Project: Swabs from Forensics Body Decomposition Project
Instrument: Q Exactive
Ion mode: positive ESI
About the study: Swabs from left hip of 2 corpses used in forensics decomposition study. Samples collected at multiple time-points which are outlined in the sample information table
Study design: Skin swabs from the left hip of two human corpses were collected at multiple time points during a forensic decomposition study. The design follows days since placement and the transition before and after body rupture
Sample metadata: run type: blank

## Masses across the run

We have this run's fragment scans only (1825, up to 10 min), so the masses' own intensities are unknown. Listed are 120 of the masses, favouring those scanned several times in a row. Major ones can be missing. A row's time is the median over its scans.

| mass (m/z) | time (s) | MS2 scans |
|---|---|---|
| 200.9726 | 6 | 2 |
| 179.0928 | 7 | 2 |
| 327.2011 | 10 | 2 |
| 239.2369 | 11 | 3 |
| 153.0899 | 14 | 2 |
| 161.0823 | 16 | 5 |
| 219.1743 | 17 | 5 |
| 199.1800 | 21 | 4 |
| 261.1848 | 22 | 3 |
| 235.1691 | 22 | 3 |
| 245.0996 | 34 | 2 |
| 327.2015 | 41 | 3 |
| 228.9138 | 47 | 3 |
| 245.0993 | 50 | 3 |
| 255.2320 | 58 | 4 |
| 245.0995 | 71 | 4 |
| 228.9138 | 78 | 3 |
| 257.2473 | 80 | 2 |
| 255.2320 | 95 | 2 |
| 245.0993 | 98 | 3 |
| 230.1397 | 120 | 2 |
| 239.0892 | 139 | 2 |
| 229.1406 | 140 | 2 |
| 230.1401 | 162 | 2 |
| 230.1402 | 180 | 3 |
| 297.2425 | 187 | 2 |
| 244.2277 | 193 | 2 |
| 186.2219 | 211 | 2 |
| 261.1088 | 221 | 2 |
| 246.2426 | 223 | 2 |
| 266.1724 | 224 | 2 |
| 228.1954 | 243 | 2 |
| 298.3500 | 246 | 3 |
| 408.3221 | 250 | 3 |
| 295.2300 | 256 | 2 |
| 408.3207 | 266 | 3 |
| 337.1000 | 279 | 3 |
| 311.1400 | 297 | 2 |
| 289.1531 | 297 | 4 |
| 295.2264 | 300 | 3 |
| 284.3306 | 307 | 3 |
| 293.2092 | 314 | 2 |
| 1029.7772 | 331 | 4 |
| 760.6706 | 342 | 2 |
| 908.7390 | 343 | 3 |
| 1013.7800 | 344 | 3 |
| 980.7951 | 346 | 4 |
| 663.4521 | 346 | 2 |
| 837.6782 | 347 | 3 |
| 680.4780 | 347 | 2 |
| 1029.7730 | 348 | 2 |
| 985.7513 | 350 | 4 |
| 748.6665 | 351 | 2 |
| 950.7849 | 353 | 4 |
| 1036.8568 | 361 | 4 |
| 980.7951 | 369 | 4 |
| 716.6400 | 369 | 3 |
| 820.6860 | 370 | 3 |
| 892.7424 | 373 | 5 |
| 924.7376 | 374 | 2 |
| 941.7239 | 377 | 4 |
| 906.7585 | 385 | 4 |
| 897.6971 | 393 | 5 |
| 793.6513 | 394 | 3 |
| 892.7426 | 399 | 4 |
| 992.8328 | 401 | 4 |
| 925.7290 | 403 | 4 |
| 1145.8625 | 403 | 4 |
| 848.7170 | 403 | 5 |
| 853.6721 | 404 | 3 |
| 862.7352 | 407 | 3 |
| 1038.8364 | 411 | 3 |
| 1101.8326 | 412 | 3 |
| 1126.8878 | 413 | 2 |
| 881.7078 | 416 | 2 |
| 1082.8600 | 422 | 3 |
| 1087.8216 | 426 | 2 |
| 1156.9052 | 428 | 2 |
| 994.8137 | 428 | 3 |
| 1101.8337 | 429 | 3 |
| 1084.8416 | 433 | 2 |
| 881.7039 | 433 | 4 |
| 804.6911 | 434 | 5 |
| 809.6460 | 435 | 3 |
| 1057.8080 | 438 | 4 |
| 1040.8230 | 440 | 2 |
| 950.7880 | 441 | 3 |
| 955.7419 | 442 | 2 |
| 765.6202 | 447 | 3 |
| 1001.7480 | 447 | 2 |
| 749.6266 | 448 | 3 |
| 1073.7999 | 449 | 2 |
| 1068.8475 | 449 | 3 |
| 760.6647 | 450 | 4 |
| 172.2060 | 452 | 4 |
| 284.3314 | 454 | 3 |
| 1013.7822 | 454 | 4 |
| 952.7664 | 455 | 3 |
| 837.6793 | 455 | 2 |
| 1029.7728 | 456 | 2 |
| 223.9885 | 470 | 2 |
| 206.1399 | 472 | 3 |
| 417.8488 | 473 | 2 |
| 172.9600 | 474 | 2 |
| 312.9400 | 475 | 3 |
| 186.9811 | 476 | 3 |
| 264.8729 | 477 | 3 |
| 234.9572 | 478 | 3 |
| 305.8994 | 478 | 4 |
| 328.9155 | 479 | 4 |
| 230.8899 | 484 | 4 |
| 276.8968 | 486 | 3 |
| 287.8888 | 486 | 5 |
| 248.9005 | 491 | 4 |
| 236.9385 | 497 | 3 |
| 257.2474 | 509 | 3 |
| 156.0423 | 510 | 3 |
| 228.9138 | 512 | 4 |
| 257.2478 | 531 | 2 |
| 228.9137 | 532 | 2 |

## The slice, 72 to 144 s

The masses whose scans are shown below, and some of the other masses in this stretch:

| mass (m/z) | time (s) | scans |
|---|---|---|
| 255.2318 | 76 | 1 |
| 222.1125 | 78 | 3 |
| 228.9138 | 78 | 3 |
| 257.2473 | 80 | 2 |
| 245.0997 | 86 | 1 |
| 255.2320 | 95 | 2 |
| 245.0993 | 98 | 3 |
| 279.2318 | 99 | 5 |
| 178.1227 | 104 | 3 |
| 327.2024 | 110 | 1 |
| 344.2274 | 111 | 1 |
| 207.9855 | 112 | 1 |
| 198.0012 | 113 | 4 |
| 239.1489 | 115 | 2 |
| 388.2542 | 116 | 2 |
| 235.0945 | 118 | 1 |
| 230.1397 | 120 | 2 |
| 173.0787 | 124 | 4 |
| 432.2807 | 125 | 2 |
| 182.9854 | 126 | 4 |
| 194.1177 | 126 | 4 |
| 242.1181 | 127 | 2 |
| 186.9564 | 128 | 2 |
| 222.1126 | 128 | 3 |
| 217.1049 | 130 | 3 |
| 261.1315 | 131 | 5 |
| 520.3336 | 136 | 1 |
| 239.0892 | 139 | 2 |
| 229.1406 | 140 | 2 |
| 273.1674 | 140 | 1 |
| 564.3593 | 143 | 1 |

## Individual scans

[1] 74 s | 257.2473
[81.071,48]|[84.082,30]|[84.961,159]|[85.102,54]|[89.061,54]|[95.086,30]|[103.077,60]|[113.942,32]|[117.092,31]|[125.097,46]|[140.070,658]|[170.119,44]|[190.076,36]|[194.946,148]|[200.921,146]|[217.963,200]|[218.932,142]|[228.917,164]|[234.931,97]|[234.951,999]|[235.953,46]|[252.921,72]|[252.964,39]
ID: Ion formula probably C16H33O2+. Much of the strong signal is not assigned to this ion.

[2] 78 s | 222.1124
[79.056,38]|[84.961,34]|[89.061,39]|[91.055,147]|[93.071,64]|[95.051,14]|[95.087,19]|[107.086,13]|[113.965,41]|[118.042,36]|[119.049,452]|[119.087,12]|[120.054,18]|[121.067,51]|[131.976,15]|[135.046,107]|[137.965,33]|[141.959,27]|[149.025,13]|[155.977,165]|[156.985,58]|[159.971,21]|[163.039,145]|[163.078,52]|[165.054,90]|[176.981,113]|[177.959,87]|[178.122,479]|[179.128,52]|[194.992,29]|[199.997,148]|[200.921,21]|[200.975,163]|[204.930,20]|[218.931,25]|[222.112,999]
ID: Composition C12H16NO3+; not identified further.
Fragment ions:
79.056: C6H7+ (loss of C6H9NO3)
91.055: C7H7+ (loss of C5H9NO3)
93.071: C7H9+ (loss of C5H7NO3)
119.049: C8H7O+ (loss of C4H9NO2)
135.046: C8H7O2+ (loss of C4H9NO)
163.039: C9H7O3+ (loss of C3H9N)
165.054: C9H9O3+ (loss of C3H7N)
178.122: C11H16NO+ (loss of CO2)
222.112: C12H16NO3+ (precursor)

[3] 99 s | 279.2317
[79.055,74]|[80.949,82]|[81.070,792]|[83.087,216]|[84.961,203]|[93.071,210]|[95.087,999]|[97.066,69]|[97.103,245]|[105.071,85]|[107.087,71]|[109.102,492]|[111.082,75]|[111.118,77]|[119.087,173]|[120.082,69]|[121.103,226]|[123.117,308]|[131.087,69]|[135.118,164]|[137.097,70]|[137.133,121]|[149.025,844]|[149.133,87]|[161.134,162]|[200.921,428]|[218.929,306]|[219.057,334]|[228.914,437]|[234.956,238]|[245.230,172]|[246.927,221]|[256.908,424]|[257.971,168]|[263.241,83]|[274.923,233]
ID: Composition C18H31O2+; not identified further.

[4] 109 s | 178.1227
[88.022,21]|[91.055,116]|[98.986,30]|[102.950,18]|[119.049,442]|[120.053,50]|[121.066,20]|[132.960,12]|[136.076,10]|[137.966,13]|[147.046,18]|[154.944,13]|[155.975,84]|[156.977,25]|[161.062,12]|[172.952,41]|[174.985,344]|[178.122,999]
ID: Ion formula probably C11H16NO+.
Fragment ions:
91.055: C7H7+ (loss of C4H9NO)
119.049: C8H7O+ (loss of C3H9N)
121.066: C8H9O+ (loss of C3H7N)
178.122: C11H16NO+ (precursor)

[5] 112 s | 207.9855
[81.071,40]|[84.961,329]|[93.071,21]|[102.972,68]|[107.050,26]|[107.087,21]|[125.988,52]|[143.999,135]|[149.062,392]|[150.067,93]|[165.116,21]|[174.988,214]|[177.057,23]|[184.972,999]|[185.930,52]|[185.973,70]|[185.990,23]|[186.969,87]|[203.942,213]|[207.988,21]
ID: Reads as inorganic or metal-containing ion.

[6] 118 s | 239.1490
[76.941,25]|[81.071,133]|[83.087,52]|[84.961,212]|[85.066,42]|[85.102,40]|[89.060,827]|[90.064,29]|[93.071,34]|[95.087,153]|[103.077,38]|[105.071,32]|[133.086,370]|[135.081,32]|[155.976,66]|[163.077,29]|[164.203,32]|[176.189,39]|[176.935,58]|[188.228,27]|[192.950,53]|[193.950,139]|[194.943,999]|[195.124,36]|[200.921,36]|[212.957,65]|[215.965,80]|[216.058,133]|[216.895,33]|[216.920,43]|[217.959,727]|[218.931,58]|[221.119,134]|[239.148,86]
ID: Composition C10H23O6+; not identified further. Much of the strong signal is not assigned to this ion.

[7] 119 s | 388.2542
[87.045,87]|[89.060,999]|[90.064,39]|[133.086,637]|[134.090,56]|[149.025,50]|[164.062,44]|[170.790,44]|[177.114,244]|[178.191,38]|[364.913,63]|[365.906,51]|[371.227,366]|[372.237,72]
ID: Composition C16H38NO9+; not identified further. Class: Organooxygen compounds.
Fragment ions:
87.045: C4H7O2+
89.060: C4H9O2+
133.086: C6H13O3+
371.227: C16H35O9+ (loss of NH3)

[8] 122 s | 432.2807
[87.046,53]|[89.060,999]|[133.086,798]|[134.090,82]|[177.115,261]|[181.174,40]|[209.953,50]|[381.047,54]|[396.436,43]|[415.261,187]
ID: Composition C18H42NO10+; not identified further.
Fragment ions:
87.046: C4H7O2+
89.060: C4H9O2+
133.086: C6H13O3+

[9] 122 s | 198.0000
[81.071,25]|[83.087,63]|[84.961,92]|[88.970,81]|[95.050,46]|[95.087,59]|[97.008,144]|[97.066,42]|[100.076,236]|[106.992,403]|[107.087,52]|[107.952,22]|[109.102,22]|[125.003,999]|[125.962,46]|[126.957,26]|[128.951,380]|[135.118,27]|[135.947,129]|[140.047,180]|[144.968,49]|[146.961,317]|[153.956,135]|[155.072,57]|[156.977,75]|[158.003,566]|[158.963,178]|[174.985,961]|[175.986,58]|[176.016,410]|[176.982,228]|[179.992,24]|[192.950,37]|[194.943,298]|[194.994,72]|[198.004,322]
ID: Formula: undetermined. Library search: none.

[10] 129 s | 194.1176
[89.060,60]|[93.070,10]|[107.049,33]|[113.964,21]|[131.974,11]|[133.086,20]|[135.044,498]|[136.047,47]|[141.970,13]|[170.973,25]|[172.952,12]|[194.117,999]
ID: Composition C11H16NO2+; not identified further.
Fragment ions:
107.049: C7H7O+ (loss of C4H9NO)
135.044: C8H7O2+ (loss of C3H9N)
194.117: C11H16NO2+ (precursor)

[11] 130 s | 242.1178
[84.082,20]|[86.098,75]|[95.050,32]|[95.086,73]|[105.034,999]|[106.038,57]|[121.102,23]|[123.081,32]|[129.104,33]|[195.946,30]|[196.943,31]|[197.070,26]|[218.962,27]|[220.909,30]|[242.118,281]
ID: C15H16NO2+ fits the precursor's mass; [M+H]+ of C15H15NO2. Structure not assigned.
Fragment ions:
95.086: C7H11+ (loss of C8H5NO2)
105.034: C7H5O+ (loss of C8H11NO)
242.118: C15H16NO2+ (precursor)

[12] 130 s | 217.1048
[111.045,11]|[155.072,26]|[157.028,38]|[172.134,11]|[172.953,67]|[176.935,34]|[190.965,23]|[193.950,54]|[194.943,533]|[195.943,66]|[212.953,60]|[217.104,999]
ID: Reads as inorganic or metal-containing ion.

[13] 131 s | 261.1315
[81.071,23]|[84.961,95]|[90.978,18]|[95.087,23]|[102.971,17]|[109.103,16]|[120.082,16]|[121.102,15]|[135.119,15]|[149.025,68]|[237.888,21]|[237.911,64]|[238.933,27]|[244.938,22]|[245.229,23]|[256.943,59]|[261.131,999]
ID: Low-mass fragments fit 121.102 C9H13+, 109.103 C8H13+, 95.087 C7H11+, 81.071 C6H9+. Formula: undetermined. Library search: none.

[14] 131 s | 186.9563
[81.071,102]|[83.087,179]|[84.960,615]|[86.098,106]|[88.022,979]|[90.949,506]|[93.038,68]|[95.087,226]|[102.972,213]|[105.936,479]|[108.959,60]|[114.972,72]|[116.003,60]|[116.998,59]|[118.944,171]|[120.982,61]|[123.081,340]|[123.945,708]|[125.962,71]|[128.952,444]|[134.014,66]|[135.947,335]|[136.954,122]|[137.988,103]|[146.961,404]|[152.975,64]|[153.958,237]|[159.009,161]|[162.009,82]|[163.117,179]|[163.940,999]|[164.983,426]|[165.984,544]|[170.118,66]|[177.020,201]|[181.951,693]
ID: Reads as inorganic or metal-containing ion.

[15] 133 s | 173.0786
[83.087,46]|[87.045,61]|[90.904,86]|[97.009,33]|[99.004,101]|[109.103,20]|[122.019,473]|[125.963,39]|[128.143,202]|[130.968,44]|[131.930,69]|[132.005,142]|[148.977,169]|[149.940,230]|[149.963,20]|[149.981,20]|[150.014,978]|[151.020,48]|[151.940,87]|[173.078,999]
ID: Ion formula probably C6H14NaO4+. The call may need more than this one scan. Much of the strong signal is not assigned to this ion.

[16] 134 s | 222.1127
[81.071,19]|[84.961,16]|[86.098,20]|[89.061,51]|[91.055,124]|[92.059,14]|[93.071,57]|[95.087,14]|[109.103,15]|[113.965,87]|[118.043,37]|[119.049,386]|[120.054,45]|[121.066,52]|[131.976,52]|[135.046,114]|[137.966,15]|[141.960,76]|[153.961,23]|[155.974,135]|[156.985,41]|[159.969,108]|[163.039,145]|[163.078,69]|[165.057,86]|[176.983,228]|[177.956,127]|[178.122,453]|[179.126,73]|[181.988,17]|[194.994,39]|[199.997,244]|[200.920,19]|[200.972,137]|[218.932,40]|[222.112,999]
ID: Ion C12H16NO3+, likely [M+H]+ of C12H15NO3; structure open.

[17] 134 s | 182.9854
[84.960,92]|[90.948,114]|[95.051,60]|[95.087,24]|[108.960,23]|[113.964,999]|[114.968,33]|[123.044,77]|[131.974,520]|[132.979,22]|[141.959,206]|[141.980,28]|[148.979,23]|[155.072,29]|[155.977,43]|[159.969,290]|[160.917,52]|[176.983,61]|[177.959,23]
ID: Reads as inorganic or metal-containing ion.

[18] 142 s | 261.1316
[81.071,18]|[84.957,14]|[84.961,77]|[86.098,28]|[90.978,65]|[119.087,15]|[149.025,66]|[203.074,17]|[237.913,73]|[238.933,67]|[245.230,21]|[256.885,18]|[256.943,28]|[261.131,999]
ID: Low-mass fragments fit 86.098 C5H12N+, 81.071 C6H9+. Formula: undetermined. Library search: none.

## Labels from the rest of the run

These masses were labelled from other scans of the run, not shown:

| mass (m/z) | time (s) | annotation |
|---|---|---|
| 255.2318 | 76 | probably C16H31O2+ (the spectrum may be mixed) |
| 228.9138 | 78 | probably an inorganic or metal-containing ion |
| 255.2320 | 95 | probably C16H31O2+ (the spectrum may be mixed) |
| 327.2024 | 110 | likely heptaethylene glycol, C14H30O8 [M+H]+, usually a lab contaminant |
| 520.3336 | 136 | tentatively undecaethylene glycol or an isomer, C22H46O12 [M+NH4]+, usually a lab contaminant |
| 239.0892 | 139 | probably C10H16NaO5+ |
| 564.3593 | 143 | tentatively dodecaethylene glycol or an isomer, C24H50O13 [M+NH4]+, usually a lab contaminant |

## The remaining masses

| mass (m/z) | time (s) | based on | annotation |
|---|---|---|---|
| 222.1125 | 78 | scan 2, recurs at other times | C12H16NO3+ (perhaps background, or a peak's tail) |
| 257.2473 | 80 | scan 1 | tentatively C16H33O2+ (the spectrum may be mixed) |
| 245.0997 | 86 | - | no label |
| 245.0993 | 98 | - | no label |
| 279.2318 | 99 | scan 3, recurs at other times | probably C18H31O2+ (perhaps background, or a peak's tail) |
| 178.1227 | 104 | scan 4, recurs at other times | tentatively C11H16NO+ (perhaps background, or a peak's tail) |
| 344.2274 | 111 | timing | probably [M+NH4]+ of the molecule that gives 327.2024 (likely heptaethylene glycol), usually a lab contaminant |
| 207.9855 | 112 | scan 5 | probably an inorganic or metal-containing ion |
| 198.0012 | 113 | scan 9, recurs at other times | no label (perhaps background, or a peak's tail) |
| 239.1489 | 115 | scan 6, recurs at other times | probably C10H23O6+ (the spectrum may be mixed) (perhaps background, or a peak's tail) |
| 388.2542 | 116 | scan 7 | C16H38NO9+ |
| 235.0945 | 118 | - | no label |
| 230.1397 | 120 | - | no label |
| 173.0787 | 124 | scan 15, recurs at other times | tentatively C6H14NaO4+ (the spectrum may be mixed) (perhaps background, or a peak's tail) |
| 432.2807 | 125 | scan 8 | C18H42NO10+ |
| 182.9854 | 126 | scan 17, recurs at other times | probably an inorganic or metal-containing ion (perhaps background, or a peak's tail) |
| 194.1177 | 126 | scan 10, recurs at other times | C11H16NO2+ (perhaps background, or a peak's tail) |
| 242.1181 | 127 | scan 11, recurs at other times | probably C15H15NO2 [M+H]+ (perhaps background, or a peak's tail) |
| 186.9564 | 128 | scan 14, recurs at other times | probably an inorganic or metal-containing ion (perhaps background, or a peak's tail) |
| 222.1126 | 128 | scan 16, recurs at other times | probably C12H15NO3 [M+H]+ (perhaps background, or a peak's tail) |
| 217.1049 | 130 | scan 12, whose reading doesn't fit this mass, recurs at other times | no label (perhaps background, or a peak's tail) |
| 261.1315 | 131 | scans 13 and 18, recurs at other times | no label (perhaps background, or a peak's tail) |
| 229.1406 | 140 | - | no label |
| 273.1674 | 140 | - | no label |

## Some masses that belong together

- At 110 s, 2 masses probably come from one molecule, likely heptaethylene glycol (C14H30O8), usually a lab contaminant: 327.2024 [M+H]+ and 344.2274 [M+NH4]+.